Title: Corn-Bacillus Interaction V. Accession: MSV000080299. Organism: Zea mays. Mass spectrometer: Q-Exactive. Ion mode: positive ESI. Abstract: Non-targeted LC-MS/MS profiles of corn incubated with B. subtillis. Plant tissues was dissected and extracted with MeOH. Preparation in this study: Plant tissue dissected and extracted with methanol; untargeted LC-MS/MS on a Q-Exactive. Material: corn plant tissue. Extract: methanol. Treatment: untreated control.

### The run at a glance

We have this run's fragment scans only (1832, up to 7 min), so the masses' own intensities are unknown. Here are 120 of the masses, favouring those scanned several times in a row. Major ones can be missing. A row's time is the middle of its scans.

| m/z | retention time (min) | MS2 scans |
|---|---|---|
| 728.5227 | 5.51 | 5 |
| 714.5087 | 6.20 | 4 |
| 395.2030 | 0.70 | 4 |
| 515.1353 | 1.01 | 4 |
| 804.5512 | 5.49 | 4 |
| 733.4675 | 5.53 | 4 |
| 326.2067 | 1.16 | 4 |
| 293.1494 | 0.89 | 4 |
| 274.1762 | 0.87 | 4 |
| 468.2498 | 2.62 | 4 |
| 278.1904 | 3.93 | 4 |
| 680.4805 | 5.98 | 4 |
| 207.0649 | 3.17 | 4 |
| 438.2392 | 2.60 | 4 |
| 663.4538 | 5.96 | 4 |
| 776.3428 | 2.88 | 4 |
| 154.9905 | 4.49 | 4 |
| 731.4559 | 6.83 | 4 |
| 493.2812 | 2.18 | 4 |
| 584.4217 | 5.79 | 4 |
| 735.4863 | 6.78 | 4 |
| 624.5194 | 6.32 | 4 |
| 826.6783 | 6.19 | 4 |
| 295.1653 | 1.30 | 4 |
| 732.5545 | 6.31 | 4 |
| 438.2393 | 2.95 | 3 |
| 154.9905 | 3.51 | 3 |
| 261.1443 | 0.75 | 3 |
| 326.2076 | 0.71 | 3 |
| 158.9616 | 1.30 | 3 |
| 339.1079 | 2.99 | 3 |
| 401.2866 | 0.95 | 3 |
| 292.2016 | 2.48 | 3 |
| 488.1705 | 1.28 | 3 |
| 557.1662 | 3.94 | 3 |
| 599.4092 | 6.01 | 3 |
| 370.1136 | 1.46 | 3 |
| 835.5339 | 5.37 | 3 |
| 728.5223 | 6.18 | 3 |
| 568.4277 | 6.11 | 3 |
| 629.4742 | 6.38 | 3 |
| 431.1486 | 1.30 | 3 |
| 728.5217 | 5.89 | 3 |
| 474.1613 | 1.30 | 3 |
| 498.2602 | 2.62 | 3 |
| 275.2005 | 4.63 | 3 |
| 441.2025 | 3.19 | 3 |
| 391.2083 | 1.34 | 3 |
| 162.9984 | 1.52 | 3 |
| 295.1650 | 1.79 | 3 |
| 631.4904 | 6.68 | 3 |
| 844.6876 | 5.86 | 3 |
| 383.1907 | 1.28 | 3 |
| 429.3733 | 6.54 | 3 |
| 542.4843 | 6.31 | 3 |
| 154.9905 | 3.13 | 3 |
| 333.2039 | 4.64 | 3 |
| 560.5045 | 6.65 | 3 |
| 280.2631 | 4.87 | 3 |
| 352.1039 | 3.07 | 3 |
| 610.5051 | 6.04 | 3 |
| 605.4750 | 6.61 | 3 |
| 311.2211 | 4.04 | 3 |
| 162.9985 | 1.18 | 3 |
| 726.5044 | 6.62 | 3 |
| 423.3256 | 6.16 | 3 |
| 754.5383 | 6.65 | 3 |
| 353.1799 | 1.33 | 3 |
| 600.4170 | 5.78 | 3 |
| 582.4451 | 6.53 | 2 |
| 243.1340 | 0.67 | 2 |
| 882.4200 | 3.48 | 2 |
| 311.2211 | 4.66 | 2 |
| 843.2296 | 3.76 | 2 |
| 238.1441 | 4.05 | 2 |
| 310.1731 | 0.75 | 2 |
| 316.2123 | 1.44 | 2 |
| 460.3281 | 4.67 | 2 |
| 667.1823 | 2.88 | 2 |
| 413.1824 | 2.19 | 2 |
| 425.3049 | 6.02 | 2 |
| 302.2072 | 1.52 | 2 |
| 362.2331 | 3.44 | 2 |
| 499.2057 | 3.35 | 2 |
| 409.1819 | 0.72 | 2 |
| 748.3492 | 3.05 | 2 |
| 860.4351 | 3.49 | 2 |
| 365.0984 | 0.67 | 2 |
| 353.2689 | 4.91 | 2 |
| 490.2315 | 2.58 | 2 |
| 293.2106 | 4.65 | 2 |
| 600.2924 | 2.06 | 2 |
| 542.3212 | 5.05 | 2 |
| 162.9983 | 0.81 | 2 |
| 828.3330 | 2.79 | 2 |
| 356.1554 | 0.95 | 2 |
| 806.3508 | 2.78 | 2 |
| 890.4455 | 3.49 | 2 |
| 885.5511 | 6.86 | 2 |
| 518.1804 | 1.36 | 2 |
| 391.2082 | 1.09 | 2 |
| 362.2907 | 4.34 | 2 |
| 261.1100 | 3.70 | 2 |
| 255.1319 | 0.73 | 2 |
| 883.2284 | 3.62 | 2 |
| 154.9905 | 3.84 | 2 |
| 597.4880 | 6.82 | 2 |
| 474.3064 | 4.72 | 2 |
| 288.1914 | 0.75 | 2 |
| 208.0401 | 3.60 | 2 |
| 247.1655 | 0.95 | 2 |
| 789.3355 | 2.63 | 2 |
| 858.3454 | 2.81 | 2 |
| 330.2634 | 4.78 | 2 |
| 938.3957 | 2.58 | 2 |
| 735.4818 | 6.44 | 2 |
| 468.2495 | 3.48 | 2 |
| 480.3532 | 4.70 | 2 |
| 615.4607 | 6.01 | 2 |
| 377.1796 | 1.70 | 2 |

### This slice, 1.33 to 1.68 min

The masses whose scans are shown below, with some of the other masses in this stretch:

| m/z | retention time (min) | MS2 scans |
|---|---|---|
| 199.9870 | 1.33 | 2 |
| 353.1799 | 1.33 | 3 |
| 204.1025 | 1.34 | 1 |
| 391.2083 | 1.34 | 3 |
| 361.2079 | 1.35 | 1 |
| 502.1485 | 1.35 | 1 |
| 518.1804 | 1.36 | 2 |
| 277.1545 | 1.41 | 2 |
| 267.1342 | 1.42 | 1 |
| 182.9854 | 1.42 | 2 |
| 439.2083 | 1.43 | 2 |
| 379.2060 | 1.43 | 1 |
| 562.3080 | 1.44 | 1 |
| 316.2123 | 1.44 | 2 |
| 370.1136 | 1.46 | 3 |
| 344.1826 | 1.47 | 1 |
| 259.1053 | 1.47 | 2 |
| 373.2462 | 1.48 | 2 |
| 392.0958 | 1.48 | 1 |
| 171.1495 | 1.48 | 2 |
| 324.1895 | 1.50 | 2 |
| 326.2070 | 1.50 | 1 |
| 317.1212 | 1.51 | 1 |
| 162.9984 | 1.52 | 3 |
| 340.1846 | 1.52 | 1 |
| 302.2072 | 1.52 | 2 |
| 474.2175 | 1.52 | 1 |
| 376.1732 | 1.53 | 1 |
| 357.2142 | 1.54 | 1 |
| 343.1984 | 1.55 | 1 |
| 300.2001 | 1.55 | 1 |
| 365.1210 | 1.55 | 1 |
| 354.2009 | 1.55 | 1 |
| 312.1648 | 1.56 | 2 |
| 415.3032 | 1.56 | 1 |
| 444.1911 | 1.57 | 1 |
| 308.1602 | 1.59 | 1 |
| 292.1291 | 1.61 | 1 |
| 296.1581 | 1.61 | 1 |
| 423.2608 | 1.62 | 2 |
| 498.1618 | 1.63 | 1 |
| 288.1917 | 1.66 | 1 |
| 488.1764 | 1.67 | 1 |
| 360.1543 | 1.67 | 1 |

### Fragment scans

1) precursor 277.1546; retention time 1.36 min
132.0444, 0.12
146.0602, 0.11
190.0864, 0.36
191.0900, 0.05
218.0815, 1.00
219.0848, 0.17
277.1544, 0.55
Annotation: Ion C15H21N2O3+, likely [M]+ of C15H21N2O3; structure open.
Ranked candidates for C15H21N2O3 [M]+: C[N+](C)(C)CCOC(=O)CC1C(=O)Nc2ccccc21 (in silico) (13%); none of these (87%)
Assigned peaks: 132.0444: C8H6NO+; 146.0602: C9H8NO+; 190.0864: C11H12NO2+; 218.0815: C12H12NO3+; 277.1544: C15H21N2O3+ (precursor)

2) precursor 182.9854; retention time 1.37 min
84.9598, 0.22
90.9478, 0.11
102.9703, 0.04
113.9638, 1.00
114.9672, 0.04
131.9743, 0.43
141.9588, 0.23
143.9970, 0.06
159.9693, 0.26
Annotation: Likely inorganic or metal-containing ion.

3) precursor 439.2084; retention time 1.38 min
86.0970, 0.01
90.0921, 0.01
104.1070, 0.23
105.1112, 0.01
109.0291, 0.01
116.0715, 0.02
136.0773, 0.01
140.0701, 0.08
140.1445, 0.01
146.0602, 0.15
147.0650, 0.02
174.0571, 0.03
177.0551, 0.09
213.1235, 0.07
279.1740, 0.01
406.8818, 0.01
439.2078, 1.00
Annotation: Small ions: 116.0715 C5H10NO2+, 109.0291 C6H5O2+, 104.1070 C5H14NO+. No formula scored well. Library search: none.

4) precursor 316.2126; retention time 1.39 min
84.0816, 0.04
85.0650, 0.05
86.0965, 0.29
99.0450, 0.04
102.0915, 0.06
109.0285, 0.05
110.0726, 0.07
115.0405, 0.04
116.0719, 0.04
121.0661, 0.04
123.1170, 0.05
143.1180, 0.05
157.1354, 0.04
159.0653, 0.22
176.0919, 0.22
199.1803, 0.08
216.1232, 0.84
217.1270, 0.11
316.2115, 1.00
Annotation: Tentatively COC(=O)CCC(=O)OCCN1C(C)(C)CC(O)CC1(C)C (C16H29NO5, [M+H]+).
Ranked candidates for C16H29NO5 [M+H]+: COC(=O)CCC(=O)OCCN1C(C)(C)CC(O)CC1(C)C (61%); C=C(CC(=O)OC)OOCCN1C(C)(C)CC(O)CC1(C)C (6%); COC(=O)CCC(=O)OCCN1C(C)(C)CCC(O)C1(C)C (3%); none of these (30%)
Assigned peaks: 84.0816: C5H10N+; 85.0650: C5H9O+; 86.0965: C5H12N+; 99.0450: C5H7O2+; 102.0915: C5H12NO+; 109.0285: C6H5O2+; 123.1170: C9H15+; 159.0653: C7H11O4+; 176.0919: C7H14NO4+; 216.1232: C10H18NO4+; 316.2115: C16H30NO5+ (precursor)

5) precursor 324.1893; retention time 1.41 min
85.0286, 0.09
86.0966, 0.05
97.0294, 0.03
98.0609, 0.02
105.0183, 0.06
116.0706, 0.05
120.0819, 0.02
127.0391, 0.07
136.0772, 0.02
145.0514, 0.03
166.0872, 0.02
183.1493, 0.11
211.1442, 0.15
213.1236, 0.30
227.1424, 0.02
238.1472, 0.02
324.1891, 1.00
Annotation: Ion C14H27N3NaO4+, likely [M+Na]+ of C14H27N3O4; structure open. Another ion of the same compound would help confirm this.
Assigned peaks: 85.0286: C4H5O2+; 86.0966: C5H12N+; 97.0294: C5H5O2+; 98.0609: C5H8NO+; 105.0183: C3H5O4+; 116.0706: C5H10NO2+; 127.0391: C6H7O3+; 166.0872: C9H12NO2+; 183.1493: C10H19N2O+; 211.1442: C11H19N2O2+; 213.1236: C10H17N2O3+; 324.1891: C14H27N3NaO4+ (precursor)

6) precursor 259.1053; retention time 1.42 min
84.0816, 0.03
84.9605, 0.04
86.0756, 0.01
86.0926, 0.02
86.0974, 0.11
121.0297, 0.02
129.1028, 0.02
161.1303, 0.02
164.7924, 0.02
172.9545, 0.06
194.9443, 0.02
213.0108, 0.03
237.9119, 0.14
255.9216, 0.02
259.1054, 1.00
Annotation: Ion formula C12H16N2NaO3+; adduct and structure open. Another ion of the same compound would help confirm this.

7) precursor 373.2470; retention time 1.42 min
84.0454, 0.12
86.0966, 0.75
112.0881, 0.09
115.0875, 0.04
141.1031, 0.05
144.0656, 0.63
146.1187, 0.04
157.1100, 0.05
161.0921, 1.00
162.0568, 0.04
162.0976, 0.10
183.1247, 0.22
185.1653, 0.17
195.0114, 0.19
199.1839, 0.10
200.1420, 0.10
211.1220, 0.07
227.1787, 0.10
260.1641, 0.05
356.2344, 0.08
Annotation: Small ions: 161.0921 C6H13N2O3+, 144.0656 C6H10NO3+, 86.0966 C5H12N+, 84.0454 C4H6NO+. Candidate ion formulas, none certain: C22H33N2O3+, score 0.13. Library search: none.

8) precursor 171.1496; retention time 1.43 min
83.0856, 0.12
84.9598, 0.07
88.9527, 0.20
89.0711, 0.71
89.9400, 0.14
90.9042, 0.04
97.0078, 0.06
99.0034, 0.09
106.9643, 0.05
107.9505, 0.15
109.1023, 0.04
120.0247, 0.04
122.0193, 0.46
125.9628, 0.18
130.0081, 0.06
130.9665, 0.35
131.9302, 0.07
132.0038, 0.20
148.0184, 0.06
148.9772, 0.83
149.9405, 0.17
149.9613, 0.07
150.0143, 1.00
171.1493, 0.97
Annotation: Tentative composition C9H19N2O+. A better scan would help confirm this. Much of the strong signal is not assigned to this ion.

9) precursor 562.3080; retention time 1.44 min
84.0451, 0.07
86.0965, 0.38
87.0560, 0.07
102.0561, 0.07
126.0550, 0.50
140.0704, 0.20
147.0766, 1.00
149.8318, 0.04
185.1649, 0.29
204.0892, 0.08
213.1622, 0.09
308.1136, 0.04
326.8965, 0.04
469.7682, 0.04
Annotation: Small ions: 87.0560 C3H7N2O+, 86.0965 C5H12N+, 84.0451 C4H6NO+. No formula scored well. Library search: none.

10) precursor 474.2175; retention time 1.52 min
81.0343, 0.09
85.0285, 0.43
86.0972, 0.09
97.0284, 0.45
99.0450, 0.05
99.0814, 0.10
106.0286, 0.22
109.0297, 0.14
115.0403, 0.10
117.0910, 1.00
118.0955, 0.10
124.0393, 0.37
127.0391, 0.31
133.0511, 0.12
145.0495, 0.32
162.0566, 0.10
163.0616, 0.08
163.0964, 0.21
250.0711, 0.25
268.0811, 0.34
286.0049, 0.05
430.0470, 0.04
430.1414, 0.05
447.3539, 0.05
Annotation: Tentative composition C18H36NO13+.
Assigned peaks: 81.0343: C5H5O+; 85.0285: C4H5O2+; 97.0284: C5H5O2+; 99.0450: C5H7O2+; 99.0814: C6H11O+; 117.0910: C6H13O2+; 127.0391: C6H7O3+; 145.0495: C6H9O4+; 163.0964: C7H15O4+; 250.0711: C12H12NO5+

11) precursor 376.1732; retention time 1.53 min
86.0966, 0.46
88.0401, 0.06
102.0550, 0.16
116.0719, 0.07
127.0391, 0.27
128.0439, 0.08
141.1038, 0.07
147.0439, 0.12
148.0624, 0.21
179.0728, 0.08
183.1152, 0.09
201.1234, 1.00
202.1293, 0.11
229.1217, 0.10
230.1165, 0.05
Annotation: Ion C15H26N3O8+, likely [M+H]+ of C15H25N3O8; structure open.
Assigned peaks: 86.0966: C5H12N+; 88.0401: C3H6NO2+; 102.0550: C4H8NO2+; 127.0391: C6H7O3+; 147.0439: C9H7O2+; 148.0624: C8H8N2O+•; 201.1234: C9H17N2O3+; 230.1165: C14H16NO2+

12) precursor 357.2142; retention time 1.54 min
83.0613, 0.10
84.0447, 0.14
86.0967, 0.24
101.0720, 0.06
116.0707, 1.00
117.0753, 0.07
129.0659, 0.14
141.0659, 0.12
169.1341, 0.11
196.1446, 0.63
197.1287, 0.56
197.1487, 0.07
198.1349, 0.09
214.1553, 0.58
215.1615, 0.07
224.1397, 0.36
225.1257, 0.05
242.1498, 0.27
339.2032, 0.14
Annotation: Ion C16H29N4O5+, likely [M+H]+ of C16H28N4O5; structure open. Likely class: Carboxylic acids and derivatives.
Ranked candidates for C16H28N4O5 [M+H]+: Gln-Leu-Pro, CC(C)CC(NC(=O)C(N)CCC(N)=O)C(=O)N1CCCC1C(=O)O (46%); Gln-Ile-Pro, CCC(C)C(NC(=O)C(N)CCC(N)=O)C(=O)N1CCCC1C(=O)O (12%); none of these (42%)
Assigned peaks: 83.0613: C4H7N2+; 84.0447: C4H6NO+; 86.0967: C5H12N+; 101.0720: C4H9N2O+; 116.0707: C5H10NO2+; 129.0659: C5H9N2O2+; 141.0659: C6H9N2O2+; 169.1341: C9H17N2O+; 196.1446: C10H18N3O+; 197.1287: C10H17N2O2+; 214.1553: C10H20N3O2+; 224.1397: C11H18N3O2+; 242.1498: C11H20N3O3+; 339.2032: C16H27N4O4+

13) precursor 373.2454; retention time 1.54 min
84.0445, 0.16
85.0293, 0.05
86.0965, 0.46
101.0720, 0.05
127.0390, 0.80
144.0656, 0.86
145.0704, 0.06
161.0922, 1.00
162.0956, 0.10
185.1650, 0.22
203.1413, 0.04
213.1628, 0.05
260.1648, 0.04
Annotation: Ion C17H33N4O5+, likely [M+H]+ of C17H32N4O5; structure open.
Assigned peaks: 84.0445: C4H6NO+; 85.0293: C4H5O2+; 86.0965: C5H12N+; 127.0390: C6H7O3+; 144.0656: C6H10NO3+; 161.0922: C6H13N2O3+; 185.1650: C10H21N2O+; 260.1648: C16H22NO2+

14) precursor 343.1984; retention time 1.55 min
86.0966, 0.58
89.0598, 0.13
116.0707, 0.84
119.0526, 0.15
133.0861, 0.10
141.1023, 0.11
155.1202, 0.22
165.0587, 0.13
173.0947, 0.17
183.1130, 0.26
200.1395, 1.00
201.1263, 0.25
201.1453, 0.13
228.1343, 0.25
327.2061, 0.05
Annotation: Ion C15H27N4O5+, likely [M+H]+ of C15H26N4O5; structure open.
Assigned peaks: 86.0966: C5H12N+; 89.0598: C4H9O2+; 116.0707: C5H10NO2+; 133.0861: C6H13O3+; 141.1023: C7H13N2O+; 173.0947: C10H11N3+•; 183.1130: C9H15N2O2+; 200.1395: C9H18N3O2+; 228.1343: C10H18N3O3+

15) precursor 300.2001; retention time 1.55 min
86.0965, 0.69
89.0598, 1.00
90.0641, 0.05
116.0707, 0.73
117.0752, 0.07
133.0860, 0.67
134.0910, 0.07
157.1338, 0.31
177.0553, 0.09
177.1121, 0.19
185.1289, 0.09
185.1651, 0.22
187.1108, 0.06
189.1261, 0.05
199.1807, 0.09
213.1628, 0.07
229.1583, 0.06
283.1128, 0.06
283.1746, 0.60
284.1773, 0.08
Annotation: Tentative composition C12H30NO7+. A better scan would help confirm this.
Assigned peaks: 89.0598: C4H9O2+; 133.0860: C6H13O3+; 283.1746: C12H27O7+

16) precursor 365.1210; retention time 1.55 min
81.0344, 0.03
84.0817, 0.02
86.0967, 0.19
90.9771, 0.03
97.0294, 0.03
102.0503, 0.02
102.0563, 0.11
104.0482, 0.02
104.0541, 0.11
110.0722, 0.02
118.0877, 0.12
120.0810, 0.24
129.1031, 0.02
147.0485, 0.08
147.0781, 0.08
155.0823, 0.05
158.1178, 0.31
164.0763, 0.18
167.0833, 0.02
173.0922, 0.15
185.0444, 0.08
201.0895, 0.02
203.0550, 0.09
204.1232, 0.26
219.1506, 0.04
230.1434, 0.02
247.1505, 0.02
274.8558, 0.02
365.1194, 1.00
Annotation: Small ions: 129.1031 C6H13N2O+, 120.0810 C8H10N+, 97.0294 C5H5O2+, 86.0967 C5H12N+, 84.0817 C5H10N+, 81.0344 C5H5O+. No formula scored well. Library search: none.

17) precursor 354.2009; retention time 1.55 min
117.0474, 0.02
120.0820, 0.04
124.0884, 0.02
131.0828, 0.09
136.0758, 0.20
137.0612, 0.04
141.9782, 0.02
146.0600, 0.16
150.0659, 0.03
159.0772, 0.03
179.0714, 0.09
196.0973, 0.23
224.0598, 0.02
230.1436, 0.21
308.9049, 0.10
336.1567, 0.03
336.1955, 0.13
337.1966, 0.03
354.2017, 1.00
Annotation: Ion C15H29N3NaO5+, likely [M+Na]+ of C15H29N3O5; structure open. Another ion of the same compound would help confirm this.
Assigned peaks: 136.0758: C8H10NO+; 141.9782: C4NO5+; 146.0600: C9H8NO+; 150.0659: C7H8N3O+; 179.0714: C10H11O3+; 196.0973: C10H14NO3+; 354.2017: C15H29N3NaO5+ (precursor)

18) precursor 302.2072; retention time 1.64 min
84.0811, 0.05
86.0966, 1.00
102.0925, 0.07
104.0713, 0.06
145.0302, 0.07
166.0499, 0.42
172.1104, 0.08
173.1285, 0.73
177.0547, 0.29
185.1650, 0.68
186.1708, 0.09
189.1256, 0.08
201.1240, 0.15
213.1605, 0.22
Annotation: This mass peaks at the same time as that of scan 5, and together they fit one molecule, C14H27N3O4, as [M+Na]+ there and [M+H]+ here. That would make the ion C14H28N3O4+.
Ranked candidates for C14H27N3O4 [M+H]+: Ala-Leu-Val, CC(C)CC(NC(=O)C(C)N)C(=O)NC(C(=O)O)C(C)C (13%); Ala-Ile-Val, CCC(C)C(NC(=O)C(C)N)C(=O)NC(C(=O)O)C(C)C (7%); none of these (80%)
Assigned peaks: 84.0811: C5H10N+; 86.0966: C5H12N+; 104.0713: C4H10NO2+; 166.0499: C8H8NO3+; 173.1285: C8H17N2O2+; 185.1650: C10H21N2O+; 201.1240: C9H17N2O3+; 213.1605: C11H21N2O2+

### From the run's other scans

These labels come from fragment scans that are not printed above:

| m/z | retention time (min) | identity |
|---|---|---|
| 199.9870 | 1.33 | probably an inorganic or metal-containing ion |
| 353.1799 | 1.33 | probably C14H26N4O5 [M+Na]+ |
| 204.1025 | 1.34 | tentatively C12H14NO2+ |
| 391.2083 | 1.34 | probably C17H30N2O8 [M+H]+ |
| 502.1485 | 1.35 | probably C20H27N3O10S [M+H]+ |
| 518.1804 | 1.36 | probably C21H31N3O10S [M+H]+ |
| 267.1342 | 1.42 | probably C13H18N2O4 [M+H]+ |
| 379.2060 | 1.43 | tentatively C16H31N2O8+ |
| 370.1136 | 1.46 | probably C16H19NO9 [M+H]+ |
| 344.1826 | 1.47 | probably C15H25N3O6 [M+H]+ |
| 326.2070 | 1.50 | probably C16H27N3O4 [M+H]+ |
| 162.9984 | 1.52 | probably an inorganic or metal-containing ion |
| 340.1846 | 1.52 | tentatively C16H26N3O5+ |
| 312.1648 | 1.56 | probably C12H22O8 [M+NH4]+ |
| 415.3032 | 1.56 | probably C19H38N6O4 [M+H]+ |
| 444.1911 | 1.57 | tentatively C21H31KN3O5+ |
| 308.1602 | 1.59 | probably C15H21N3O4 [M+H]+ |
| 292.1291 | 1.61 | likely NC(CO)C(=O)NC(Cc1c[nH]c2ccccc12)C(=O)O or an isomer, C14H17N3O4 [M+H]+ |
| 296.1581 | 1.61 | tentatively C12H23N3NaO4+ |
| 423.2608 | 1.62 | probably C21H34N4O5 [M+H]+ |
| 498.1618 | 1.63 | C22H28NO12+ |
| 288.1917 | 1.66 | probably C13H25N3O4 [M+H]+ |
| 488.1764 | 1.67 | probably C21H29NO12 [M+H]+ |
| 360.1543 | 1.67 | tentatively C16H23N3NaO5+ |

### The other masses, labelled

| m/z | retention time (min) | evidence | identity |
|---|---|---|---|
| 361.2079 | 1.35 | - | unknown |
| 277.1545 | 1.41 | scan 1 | probably C15H21N2O3 [M]+ |
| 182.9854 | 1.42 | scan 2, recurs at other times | probably an inorganic or metal-containing ion (perhaps background, or a peak's tail) |
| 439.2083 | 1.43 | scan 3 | unknown |
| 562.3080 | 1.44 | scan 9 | unknown |
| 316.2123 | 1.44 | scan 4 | tentatively COC(=O)CCC(=O)OCCN1C(C)(C)CC(O)CC1(C)C, C16H29NO5 [M+H]+, usually a lab contaminant |
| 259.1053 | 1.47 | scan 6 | probably C12H16N2NaO3+ |
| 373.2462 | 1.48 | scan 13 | probably C17H32N4O5 [M+H]+ |
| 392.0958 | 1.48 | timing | probably [M+Na]+ of the molecule that gives 370.1136 (C16H19NO9) |
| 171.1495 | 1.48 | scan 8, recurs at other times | tentatively C9H19N2O+ (the spectrum may be mixed) (perhaps background, or a peak's tail) |
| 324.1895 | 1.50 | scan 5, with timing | probably [M+Na]+ of the molecule that gives 302.2072 (C14H27N3O4) |
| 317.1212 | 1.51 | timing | probably [M+Na]+ of the molecule that gives 312.1648 (C12H22O8) |
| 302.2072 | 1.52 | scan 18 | probably C14H27N3O4 [M+H]+ |
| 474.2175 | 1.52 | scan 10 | tentatively C18H36NO13+ |
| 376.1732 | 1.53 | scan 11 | probably C15H25N3O8 [M+H]+ |
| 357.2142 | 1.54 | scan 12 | probably C16H28N4O5 [M+H]+ |
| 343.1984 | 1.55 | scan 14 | probably C15H26N4O5 [M+H]+ |
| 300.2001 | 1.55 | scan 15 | tentatively C12H30NO7+ |
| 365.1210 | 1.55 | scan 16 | unknown |
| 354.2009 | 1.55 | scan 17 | probably C15H29N3O5 [M+Na]+ |

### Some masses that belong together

- At 1.46 min, 2 masses probably come from one molecule, C16H19NO9: 370.1136 [M+H]+ and 392.0958 [M+Na]+.
- At 1.52 min, 2 masses probably come from one molecule, C14H27N3O4: 302.2072 [M+H]+ and 324.1895 [M+Na]+.
- At 1.56 min, 2 masses probably come from one molecule, C12H22O8: 312.1648 [M+NH4]+ and 317.1212 [M+Na]+.